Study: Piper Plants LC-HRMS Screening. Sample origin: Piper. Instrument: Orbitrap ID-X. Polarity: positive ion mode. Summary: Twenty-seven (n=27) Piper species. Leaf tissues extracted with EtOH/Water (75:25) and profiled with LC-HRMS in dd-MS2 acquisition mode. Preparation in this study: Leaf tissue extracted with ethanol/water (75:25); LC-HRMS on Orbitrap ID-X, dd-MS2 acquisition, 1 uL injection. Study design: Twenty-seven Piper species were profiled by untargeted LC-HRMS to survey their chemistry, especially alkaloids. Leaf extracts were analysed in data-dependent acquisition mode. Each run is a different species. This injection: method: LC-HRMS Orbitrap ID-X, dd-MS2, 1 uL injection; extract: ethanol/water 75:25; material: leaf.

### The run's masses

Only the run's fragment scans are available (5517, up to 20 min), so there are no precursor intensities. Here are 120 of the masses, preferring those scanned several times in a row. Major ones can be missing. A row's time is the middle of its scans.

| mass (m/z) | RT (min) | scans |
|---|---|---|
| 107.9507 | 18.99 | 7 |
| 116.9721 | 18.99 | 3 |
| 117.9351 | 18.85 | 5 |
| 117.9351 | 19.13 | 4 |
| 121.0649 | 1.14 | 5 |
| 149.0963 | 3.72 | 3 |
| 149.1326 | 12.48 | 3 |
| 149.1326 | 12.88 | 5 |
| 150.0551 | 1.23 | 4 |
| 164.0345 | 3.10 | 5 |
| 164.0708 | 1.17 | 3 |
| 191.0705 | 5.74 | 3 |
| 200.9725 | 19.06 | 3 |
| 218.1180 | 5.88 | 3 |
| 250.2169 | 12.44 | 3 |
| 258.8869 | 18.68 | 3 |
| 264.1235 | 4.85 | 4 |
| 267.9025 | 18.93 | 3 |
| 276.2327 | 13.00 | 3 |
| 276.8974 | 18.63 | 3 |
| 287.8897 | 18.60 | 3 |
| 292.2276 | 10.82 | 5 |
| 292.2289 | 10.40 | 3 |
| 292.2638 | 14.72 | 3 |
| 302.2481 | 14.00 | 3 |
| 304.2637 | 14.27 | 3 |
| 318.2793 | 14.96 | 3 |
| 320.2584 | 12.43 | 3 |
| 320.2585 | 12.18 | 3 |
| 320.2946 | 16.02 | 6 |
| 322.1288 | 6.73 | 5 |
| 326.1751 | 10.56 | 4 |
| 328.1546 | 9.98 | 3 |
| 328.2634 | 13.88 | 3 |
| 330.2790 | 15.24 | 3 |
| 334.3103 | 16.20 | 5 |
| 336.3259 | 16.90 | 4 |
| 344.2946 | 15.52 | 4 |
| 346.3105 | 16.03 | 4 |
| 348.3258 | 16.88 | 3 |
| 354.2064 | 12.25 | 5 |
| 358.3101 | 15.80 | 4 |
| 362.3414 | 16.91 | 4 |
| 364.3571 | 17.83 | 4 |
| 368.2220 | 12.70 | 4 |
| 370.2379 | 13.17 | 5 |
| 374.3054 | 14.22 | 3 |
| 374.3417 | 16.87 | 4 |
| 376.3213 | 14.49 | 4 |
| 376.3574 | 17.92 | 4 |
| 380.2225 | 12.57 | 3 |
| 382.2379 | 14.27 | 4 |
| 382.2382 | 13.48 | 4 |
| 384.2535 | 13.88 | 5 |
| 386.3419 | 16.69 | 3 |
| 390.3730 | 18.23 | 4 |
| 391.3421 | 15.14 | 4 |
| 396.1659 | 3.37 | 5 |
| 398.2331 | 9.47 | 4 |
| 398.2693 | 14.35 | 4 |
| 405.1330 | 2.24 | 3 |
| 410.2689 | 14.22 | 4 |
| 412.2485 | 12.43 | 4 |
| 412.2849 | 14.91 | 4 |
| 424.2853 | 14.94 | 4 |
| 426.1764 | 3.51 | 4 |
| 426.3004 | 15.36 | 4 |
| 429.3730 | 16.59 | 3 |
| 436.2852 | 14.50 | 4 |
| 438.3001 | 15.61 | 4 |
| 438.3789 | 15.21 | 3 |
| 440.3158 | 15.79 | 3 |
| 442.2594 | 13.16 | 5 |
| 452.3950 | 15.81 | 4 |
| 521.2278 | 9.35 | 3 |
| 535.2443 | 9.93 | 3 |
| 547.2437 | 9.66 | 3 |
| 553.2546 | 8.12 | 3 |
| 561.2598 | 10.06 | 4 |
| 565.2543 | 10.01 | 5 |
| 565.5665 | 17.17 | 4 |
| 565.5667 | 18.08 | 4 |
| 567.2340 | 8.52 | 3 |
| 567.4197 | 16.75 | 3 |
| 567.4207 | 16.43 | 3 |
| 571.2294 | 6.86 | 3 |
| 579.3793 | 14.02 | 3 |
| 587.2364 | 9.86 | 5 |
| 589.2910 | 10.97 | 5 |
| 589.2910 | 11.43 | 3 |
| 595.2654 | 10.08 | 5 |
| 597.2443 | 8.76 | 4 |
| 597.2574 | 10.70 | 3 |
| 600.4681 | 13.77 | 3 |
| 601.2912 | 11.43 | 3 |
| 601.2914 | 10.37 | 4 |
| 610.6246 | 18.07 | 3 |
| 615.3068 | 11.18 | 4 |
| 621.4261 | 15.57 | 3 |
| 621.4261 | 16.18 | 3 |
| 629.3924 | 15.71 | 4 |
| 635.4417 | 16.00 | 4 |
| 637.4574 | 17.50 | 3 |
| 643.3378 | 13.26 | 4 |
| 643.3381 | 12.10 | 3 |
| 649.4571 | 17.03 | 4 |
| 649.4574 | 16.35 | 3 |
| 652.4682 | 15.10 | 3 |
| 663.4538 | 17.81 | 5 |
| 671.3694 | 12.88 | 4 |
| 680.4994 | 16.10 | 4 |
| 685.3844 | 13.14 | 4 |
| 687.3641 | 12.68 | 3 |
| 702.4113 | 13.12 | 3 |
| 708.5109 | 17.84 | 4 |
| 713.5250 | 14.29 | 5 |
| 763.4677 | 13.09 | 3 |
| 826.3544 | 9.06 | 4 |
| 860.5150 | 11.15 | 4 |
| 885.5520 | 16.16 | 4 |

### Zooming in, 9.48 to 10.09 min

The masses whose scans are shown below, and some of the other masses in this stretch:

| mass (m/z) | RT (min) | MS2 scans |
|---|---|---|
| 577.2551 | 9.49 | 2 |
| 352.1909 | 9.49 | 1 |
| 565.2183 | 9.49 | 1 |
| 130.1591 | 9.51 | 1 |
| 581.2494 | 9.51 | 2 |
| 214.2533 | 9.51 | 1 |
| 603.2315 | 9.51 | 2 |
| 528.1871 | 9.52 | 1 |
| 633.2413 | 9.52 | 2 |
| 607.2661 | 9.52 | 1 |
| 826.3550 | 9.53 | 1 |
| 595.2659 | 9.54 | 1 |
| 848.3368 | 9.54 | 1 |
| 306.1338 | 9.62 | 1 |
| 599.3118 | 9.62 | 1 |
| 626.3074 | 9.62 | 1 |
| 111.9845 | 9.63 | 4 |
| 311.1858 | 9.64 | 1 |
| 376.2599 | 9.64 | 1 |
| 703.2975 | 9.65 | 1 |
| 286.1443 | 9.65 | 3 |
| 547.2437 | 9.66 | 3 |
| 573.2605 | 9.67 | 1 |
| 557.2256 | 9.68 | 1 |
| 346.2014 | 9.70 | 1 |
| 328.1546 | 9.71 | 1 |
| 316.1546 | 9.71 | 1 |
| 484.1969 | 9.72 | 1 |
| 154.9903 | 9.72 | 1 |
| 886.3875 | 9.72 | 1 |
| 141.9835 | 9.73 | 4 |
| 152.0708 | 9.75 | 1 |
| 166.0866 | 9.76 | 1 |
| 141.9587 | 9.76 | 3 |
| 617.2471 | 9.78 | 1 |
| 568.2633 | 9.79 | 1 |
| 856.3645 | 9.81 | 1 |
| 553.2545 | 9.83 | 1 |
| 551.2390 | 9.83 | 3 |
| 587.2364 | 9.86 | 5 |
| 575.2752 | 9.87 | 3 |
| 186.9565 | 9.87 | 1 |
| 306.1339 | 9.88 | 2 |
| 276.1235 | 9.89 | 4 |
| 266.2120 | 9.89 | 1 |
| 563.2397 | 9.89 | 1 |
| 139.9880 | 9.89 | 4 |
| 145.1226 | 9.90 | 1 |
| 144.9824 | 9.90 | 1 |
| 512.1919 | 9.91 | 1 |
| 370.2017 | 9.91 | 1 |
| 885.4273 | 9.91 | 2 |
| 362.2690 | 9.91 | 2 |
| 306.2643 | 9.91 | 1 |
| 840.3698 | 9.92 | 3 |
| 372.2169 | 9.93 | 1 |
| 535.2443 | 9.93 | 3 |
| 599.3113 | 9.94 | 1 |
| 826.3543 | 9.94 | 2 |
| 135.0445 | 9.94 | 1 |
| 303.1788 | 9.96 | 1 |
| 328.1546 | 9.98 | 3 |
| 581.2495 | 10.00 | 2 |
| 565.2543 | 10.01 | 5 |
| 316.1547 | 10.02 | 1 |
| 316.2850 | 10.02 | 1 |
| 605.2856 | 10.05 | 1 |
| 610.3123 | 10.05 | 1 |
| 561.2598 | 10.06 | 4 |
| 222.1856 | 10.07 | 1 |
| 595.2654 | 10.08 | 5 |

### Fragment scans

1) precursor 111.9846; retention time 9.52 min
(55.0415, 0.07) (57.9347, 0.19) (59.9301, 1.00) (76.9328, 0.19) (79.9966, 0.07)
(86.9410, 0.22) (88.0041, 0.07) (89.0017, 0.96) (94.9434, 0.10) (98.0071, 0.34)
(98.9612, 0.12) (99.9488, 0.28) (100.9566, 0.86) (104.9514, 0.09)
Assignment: Reads as inorganic or metal-containing ion. (p = 0.80)

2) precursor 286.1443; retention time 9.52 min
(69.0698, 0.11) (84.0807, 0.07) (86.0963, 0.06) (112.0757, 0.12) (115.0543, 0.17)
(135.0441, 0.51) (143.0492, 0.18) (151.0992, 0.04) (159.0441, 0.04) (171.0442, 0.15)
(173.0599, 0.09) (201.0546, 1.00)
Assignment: Putatively Piperine (C17H19NO3, [M+H]+): O=C(C=CC=Cc1ccc2c(c1)OCO2)N1CCCCC1.
Peak formulas, by exact mass: 69.0698: C5H9+; 84.0807: C5H10N+ tetrahydropyridinium (piperidine type); 86.0963: C5H12N+ (*N1CCCCC1); 112.0757: C6H10NO+ (*C(=O)N1CCCCC1); 115.0543: C9H7+; 135.0441: C8H7O2+; 143.0492: C10H7O+; 159.0441: C10H7O2+; 171.0442: C11H7O2+; 173.0599: C11H9O2+ (*C=CC=Cc1ccc2c(c1)OCO2); 201.0546: C12H9O3+ (*C(=O)C=CC=Cc1ccc2c(c1)OCO2)

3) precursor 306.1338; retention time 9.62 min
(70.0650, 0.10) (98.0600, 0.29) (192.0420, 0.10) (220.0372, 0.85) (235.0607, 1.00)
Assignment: Ion formula C16H20NO5+; adduct and structure open. (p = 1.00).
Peak formulas, by exact mass: 70.0650: C4H8N+; 98.0600: C5H8NO+; 192.0420: C10H8O4+•; 220.0372: C11H8O5+•; 235.0607: C12H11O5+

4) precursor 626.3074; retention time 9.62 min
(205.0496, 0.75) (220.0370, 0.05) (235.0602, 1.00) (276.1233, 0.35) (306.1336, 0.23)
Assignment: Formula candidates: C33H44N3O9+, score 0.15.

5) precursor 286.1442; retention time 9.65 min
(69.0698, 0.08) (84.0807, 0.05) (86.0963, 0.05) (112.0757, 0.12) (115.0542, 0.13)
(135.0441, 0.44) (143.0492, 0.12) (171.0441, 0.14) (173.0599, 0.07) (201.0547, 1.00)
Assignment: Piperine, C17H19NO3, [M+H]+, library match (level 2). SMILES C1CCCN(C(=O)C=CC=Cc2ccc3c(c2)OCO3)C1. Compound class: Alkaloids and derivatives.
Peak formulas, by exact mass: 69.0698: C5H9+; 84.0807: C5H10N+ tetrahydropyridinium (piperidine type); 86.0963: C5H12N+ (*N1CCCCC1); 112.0757: C6H10NO+ (*C(=O)N1CCCCC1); 115.0542: C9H7+; 135.0441: C8H7O2+; 143.0492: C10H7O+; 171.0441: C11H7O2+; 173.0599: C11H9O2+ (*C=CC=Cc1ccc2c(c1)OCO2); 201.0547: C12H9O3+ (*C(=O)C=CC=Cc1ccc2c(c1)OCO2)

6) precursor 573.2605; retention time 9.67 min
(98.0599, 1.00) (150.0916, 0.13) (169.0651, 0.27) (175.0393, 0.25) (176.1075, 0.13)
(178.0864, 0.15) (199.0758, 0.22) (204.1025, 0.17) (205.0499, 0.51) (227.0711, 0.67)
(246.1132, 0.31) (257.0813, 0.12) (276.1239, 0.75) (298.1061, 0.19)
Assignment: Likely formula C33H36N2O7 ([M+H]+, ion C33H37N2O7+). (p = 0.92). Class: Benzodioxoles.
Peak formulas, by exact mass: 98.0599: C5H8NO+; 150.0916: C9H12NO+; 169.0651: C12H9O+; 175.0393: C10H7O3+; 176.1075: C11H14NO+; 178.0864: C10H12NO2+; 199.0758: C13H11O2+; 204.1025: C12H14NO2+; 205.0499: C11H9O4+; 227.0711: C14H11O3+; 246.1132: C14H16NO3+; 257.0813: C15H13O4+; 276.1239: C15H18NO4+; 298.1061: C17H16NO4+

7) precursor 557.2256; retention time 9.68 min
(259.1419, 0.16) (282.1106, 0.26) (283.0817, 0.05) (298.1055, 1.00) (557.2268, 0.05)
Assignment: Formula candidates: C30H34N2NaO7+, score 0.11.

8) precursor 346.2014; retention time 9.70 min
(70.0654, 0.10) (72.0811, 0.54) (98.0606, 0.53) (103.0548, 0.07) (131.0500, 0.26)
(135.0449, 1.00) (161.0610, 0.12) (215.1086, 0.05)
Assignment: Small ions: 98.0606 C5H8NO+, 72.0811 C4H10N+, 70.0654 C4H8N+.

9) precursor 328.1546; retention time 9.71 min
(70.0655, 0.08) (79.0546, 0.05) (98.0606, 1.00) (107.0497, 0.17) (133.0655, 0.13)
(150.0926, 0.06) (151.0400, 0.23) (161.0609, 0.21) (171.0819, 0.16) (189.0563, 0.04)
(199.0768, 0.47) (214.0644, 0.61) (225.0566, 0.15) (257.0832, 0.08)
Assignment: Likely formula C19H21NO4 ([M+H]+, ion C19H22NO4+). (p = 0.95).
Peak formulas, by exact mass: 70.0655: C4H8N+; 79.0546: C6H7+; 98.0606: C5H8NO+; 107.0497: C7H7O+; 133.0655: C9H9O+

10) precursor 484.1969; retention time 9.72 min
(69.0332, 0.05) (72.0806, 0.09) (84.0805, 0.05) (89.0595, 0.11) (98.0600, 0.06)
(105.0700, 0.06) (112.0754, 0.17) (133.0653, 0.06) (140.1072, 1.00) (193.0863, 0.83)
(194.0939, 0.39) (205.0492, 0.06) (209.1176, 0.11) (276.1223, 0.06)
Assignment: Ion formula probably C26H30NO8+. (p = 0.51).
Peak formulas, by exact mass: 69.0332: C4H5O+; 72.0806: C4H10N+; 84.0805: C5H10N+; 89.0595: C4H9O2+; 98.0600: C5H8NO+; 105.0700: C8H9+; 112.0754: C6H10NO+; 133.0653: C9H9O+; 140.1072: C8H14NO+; 193.0863: C11H13O3+; 194.0939: C11H14O3+•; 205.0492: C11H9O4+; 209.1176: C12H17O3+; 276.1223: C15H18NO4+

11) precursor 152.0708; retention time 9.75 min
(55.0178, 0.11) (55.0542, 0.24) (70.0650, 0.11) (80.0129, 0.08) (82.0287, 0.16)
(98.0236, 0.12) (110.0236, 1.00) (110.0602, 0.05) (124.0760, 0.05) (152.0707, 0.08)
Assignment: Ion formula C8H10NO2+; adduct and structure open. (p = 1.00).
Peak formulas, by exact mass: 55.0178: C3H3O+; 55.0542: C4H7+; 70.0650: C4H8N+; 80.0129: C4H2NO+; 82.0287: C4H4NO+; 98.0236: C4H4NO2+; 110.0236: C5H4NO2+; 110.0602: C6H8NO+; 124.0760: C7H10NO+; 152.0707: C8H10NO2+ (precursor)

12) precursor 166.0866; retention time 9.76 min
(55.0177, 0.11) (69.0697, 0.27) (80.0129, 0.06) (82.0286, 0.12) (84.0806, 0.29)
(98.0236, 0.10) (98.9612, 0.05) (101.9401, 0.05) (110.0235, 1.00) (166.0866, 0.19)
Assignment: Ion formula C9H12NO2+; adduct and structure open. (p = 0.99).
Candidates for C9H13NO3 [M+H-H2O]+, with the chance of each: 4-oxo-4-piperidin-1-ylbut-2-enoic acid, O=C(O)C=CC(=O)N1CCCCC1 24%; not listed 76%
Peak formulas, by exact mass: 55.0177: C3H3O+; 69.0697: C5H9+; 80.0129: C4H2NO+; 82.0286: C4H4NO+; 84.0806: C5H10N+; 98.0236: C4H4NO2+; 110.0235: C5H4NO2+; 166.0866: C9H12NO2+ (precursor)

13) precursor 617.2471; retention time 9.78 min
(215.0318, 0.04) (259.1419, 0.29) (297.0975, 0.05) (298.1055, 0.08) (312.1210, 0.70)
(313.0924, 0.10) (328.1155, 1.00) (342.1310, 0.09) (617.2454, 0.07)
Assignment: Formula candidates: C32H38N2NaO9+, score 0.31.

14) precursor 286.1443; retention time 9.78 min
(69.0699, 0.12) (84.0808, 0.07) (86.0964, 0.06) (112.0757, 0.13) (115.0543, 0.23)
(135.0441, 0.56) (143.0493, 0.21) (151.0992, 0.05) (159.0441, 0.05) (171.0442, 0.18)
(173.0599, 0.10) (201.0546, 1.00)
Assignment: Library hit: Piperine; C17H19NO3; [M+H]+; O=C(C=CC=Cc1ccc2c(c1)OCO2)N1CCCCC1.
Peak formulas, by exact mass: 69.0699: C5H9+; 84.0808: C5H10N+ tetrahydropyridinium (piperidine type); 86.0964: C5H12N+ (*N1CCCCC1); 112.0757: C6H10NO+ (*C(=O)N1CCCCC1); 115.0543: C9H7+; 135.0441: C8H7O2+; 143.0493: C10H7O+; 159.0441: C10H7O2+; 171.0442: C11H7O2+; 173.0599: C11H9O2+ (*C=CC=Cc1ccc2c(c1)OCO2); 201.0546: C12H9O3+ (*C(=O)C=CC=Cc1ccc2c(c1)OCO2)

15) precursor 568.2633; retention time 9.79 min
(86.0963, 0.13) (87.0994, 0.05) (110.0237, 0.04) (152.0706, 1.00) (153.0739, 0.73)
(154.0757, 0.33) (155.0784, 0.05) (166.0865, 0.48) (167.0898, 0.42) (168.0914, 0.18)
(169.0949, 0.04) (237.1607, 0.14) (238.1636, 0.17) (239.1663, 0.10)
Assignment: Formula candidates: C28H39N3NaO8+, score 0.16. Small ions: 166.0865 C9H12NO2+, 152.0706 C8H10NO2+, 86.0963 C5H12N+.

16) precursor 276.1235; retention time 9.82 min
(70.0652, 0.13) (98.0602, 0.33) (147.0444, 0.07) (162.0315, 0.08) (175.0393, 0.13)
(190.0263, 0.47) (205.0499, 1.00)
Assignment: Ion formula C15H18NO4+; adduct and structure open. Possibly formed in the source. (p = 1.00).
Peak formulas, by exact mass: 70.0652: C4H8N+; 98.0602: C5H8NO+; 147.0444: C9H7O2+; 175.0393: C10H7O3+; 190.0263: C10H6O4+•; 205.0499: C11H9O4+

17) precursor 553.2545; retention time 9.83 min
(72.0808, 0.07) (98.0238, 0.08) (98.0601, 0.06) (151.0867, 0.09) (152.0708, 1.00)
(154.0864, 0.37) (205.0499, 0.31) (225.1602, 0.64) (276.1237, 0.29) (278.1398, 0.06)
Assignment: Small ions: 154.0864 C8H12NO2+, 152.0708 C8H10NO2+, 151.0867 C8H11N2O+, 98.0601 C5H8NO+, 98.0238 C4H4NO2+, 72.0808 C4H10N+.

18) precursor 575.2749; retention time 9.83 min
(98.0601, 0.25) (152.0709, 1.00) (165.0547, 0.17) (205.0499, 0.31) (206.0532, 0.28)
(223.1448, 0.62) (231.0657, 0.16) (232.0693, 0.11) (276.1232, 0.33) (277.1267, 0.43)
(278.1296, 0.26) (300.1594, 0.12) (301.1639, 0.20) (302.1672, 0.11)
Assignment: Small ions: 152.0709 C8H10NO2+, 98.0601 C5H8NO+.

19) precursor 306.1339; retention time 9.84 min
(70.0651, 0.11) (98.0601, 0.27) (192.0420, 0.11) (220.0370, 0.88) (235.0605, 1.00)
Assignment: Ion formula C16H20NO5+; adduct and structure open. (p = 1.00).
Peak formulas, by exact mass: 70.0651: C4H8N+; 98.0601: C5H8NO+; 192.0420: C10H8O4+•; 220.0370: C11H8O5+•; 235.0605: C12H11O5+

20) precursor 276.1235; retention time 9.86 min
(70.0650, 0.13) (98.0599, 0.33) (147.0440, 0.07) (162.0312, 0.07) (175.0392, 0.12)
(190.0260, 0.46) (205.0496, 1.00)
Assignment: Ion formula C15H18NO4+; adduct and structure open. Possibly formed in the source. (p = 1.00).
Peak formulas, by exact mass: 70.0650: C4H8N+; 98.0599: C5H8NO+; 147.0440: C9H7O2+; 175.0392: C10H7O3+; 190.0260: C10H6O4+•; 205.0496: C11H9O4+

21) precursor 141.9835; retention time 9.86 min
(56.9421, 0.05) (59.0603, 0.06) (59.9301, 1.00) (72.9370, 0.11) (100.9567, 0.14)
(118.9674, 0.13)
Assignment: Reads as inorganic or metal-containing ion. (p = 0.80)

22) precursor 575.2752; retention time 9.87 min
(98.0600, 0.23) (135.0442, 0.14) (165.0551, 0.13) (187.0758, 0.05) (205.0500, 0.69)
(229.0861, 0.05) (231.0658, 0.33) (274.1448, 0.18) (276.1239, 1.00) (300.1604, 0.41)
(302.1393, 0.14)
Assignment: Ion formula probably C33H39N2O7+. (p = 0.51).
Peak formulas, by exact mass: 98.0600: C5H8NO+; 135.0442: C8H7O2+; 165.0551: C9H9O3+; 187.0758: C12H11O2+; 205.0500: C11H9O4+; 229.0861: C14H13O3+; 231.0658: C13H11O4+; 276.1239: C15H18NO4+; 300.1604: C18H22NO3+; 302.1393: C17H20NO4+

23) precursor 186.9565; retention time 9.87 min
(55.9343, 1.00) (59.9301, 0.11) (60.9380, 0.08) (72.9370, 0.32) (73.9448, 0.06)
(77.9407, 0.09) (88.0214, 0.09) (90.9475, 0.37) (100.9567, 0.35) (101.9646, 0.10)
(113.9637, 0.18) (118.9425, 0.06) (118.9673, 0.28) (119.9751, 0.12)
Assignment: Reads as inorganic or metal-containing ion. (p = 0.80)

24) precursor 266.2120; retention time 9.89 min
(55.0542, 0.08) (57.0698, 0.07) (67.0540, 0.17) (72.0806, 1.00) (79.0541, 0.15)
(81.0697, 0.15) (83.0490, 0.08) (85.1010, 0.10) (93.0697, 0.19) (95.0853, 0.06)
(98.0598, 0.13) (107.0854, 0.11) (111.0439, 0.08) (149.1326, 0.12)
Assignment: Ion formula C16H28NO2+; adduct and structure open. (p = 0.97).
Peak formulas, by exact mass: 55.0542: C4H7+; 57.0698: C4H9+; 67.0540: C5H7+; 72.0806: C4H10N+; 79.0541: C6H7+; 81.0697: C6H9+; 83.0490: C5H7O+; 85.1010: C6H13+; 93.0697: C7H9+; 95.0853: C7H11+; 98.0598: C5H8NO+; 107.0854: C8H11+; 111.0439: C6H7O2+; 149.1326: C11H17+

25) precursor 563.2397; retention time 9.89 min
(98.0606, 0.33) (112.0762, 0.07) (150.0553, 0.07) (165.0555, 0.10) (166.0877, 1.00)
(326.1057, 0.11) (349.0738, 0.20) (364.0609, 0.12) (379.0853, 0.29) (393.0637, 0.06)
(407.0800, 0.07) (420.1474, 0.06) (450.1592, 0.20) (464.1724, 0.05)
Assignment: Ion formula probably C31H35N2O8+. A better scan would help confirm this.

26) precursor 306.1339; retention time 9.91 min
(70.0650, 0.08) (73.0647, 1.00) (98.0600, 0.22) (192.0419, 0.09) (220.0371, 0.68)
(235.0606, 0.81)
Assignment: Ion formula C16H20NO5+; adduct and structure open. (p = 0.91).
Peak formulas, by exact mass: 70.0650: C4H8N+; 73.0647: C4H9O+; 98.0600: C5H8NO+; 220.0371: C11H8O5+•; 235.0606: C12H11O5+

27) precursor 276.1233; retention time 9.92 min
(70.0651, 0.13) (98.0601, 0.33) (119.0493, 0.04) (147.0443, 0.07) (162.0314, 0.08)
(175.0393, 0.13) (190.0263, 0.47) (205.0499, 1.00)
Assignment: Ion formula C15H18NO4+; adduct and structure open. Possibly formed in the source. (p = 1.00).
Peak formulas, by exact mass: 70.0651: C4H8N+; 98.0601: C5H8NO+; 119.0493: C8H7O+; 147.0443: C9H7O2+; 175.0393: C10H7O3+; 190.0263: C10H6O4+•; 205.0499: C11H9O4+

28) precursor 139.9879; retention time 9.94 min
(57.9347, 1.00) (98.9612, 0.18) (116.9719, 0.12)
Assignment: Reads as inorganic or metal-containing ion. (p = 0.80)

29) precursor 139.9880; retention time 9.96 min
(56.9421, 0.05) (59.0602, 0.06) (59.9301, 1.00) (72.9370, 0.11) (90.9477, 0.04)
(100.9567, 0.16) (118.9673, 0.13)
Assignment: Reads as inorganic or metal-containing ion. (p = 0.80)

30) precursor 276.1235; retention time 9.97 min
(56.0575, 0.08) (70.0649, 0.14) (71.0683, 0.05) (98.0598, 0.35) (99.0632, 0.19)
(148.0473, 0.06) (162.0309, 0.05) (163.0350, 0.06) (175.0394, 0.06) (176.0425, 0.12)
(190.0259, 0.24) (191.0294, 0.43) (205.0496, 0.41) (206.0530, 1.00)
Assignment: Ion formula C15H18NO4+; adduct and structure open. Possibly formed in the source. Much of the strong signal is not assigned to this ion.

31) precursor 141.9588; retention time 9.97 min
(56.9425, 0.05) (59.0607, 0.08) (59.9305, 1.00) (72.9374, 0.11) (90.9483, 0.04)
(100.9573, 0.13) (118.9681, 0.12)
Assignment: Reads as inorganic or metal-containing ion. (p = 0.80)

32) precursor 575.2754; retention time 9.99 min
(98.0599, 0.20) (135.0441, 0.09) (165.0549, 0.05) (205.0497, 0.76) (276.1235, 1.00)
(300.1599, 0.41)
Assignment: Ion formula probably C33H39N2O7+. (p = 0.51).
Peak formulas, by exact mass: 98.0599: C5H8NO+; 135.0441: C8H7O2+; 165.0549: C9H9O3+; 205.0497: C11H9O4+; 276.1235: C15H18NO4+; 300.1599: C18H22NO3+

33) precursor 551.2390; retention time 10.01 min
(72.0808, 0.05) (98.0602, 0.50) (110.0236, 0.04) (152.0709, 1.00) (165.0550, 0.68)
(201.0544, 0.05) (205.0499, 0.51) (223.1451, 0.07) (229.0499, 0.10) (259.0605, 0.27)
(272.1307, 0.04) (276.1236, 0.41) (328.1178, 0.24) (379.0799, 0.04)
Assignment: Likely formula C30H34N2O8 ([M+H]+, ion C30H35N2O8+). (p = 0.85).
Candidates for C30H34N2O8 [M+H]+, with the chance of each: COc1cc2c(cc1C1C(C(=O)N3CCCC3)C(c3cc4c(cc3OC)OCO4)C1C(=O)N1CCCC1)OCO2 24%; COc1cc(C2C(C(=O)N3CCCC3)C(C(=O)N3CCCC3)C2c2cc(OC)c3c(c2)OCO3)cc2c1OCO2 (in silico) 5%; COc1cc(C2C(C(=O)N3CCCC3)C(c3cc(OC)c4c(c3)OCO4)C2C(=O)N2CCCC2)cc2c1OCO2 (in silico) 4%; not listed 67%
Peak formulas, by exact mass: 72.0808: C4H10N+; 98.0602: C5H8NO+; 110.0236: C5H4NO2+; 152.0709: C8H10NO2+; 165.0550: C9H9O3+; 201.0544: C12H9O3+; 205.0499: C11H9O4+; 229.0499: C13H9O4+; 259.0605: C14H11O5+; 276.1236: C15H18NO4+; 328.1178: C18H18NO5+; 379.0799: C21H15O7+

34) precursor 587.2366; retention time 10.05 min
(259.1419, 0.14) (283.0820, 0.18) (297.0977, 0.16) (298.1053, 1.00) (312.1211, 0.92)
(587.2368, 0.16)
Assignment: Formula candidates: C31H36N2NaO8+, score 0.32.

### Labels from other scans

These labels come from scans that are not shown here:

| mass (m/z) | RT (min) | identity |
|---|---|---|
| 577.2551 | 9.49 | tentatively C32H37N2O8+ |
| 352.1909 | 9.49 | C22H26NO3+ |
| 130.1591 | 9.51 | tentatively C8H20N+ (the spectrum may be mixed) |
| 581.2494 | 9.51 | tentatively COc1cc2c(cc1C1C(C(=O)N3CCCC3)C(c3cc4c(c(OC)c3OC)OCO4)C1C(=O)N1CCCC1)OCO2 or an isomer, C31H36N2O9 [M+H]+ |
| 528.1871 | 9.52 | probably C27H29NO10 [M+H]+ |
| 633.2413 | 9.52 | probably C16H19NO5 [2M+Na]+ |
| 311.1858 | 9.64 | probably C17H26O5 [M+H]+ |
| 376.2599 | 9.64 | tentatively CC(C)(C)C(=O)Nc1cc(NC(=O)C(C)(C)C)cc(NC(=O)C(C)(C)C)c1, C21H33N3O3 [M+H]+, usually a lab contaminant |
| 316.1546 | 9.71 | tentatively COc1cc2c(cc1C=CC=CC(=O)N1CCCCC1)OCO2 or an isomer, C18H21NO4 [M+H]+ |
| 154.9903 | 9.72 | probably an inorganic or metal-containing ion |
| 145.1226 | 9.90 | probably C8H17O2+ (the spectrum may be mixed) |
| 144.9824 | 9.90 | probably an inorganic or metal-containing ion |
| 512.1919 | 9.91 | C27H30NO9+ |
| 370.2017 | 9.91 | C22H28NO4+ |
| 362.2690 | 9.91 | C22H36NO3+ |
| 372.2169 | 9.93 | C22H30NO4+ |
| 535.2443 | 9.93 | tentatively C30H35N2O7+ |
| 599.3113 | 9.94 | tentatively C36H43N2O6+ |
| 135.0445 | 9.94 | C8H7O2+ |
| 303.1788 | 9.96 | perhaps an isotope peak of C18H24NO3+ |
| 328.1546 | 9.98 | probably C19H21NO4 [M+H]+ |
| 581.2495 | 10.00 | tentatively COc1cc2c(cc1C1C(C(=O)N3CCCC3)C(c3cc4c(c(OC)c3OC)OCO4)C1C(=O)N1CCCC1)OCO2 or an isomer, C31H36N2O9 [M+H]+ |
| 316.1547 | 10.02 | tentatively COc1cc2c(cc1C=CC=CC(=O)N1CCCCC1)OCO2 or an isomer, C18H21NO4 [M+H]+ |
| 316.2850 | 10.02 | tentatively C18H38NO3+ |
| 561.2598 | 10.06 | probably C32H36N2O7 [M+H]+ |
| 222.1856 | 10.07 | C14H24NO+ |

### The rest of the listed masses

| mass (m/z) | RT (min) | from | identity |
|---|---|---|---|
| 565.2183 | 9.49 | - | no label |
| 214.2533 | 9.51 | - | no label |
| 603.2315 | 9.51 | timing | probably [M+Na]+ of the molecule that gives 581.2494 (C31H36N2O9) |
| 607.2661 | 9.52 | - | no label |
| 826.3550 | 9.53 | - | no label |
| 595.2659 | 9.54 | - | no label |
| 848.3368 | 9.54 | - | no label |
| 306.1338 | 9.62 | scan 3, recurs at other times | C16H20NO5+ (perhaps background, or a peak's tail) |
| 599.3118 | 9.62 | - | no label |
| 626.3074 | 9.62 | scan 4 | no label |
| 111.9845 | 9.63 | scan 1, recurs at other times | probably an inorganic or metal-containing ion (perhaps background, or a peak's tail) |
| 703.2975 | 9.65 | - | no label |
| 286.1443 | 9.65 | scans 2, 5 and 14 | putatively Piperine, C17H19NO3 [M+H]+ |
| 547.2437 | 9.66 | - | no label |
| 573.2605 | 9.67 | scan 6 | probably C33H36N2O7 [M+H]+ |
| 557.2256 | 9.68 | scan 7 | no label |
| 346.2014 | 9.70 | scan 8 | no label |
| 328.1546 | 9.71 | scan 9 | probably C19H21NO4 [M+H]+ |
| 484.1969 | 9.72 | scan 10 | tentatively C26H30NO8+ |
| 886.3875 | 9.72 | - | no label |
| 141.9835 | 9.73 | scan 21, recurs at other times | probably an inorganic or metal-containing ion (perhaps background, or a peak's tail) |
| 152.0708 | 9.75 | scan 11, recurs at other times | C8H10NO2+ (perhaps background, or a peak's tail) |
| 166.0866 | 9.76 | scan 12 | C9H12NO2+ |
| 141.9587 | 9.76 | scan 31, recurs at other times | probably an inorganic or metal-containing ion (perhaps background, or a peak's tail) |
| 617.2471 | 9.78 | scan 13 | no label |
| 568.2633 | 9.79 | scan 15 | no label |
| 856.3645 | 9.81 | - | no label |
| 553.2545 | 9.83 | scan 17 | no label |
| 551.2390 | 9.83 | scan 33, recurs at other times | probably C30H34N2O8 [M+H]+ (perhaps background, or a peak's tail) |
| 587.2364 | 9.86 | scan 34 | no label |
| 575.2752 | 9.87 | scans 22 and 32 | tentatively C33H39N2O7+ |
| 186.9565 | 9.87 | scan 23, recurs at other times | probably an inorganic or metal-containing ion (perhaps background, or a peak's tail) |
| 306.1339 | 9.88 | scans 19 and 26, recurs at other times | C16H20NO5+ (perhaps background, or a peak's tail) |
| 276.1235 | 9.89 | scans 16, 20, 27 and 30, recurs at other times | C15H18NO4+ (perhaps background, or a peak's tail) |
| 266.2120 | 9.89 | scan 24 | C16H28NO2+ |
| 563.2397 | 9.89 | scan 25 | tentatively C31H35N2O8+ |
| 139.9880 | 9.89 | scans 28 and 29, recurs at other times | probably an inorganic or metal-containing ion (perhaps background, or a peak's tail) |
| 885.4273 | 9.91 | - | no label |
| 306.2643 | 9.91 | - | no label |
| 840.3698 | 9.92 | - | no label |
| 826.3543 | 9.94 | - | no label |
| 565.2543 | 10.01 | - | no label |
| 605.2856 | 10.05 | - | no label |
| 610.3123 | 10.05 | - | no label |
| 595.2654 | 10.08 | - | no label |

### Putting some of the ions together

- At 9.51 min, 2 masses probably come from one molecule, tentatively COc1cc2c(cc1C1C(C(=O)N3CCCC3)C(c3cc4c(c(OC)c3OC)OCO4)C1C(=O)N1CCCC1)OCO2 or an isomer (C31H36N2O9): 581.2494 [M+H]+ and 603.2315 [M+Na]+.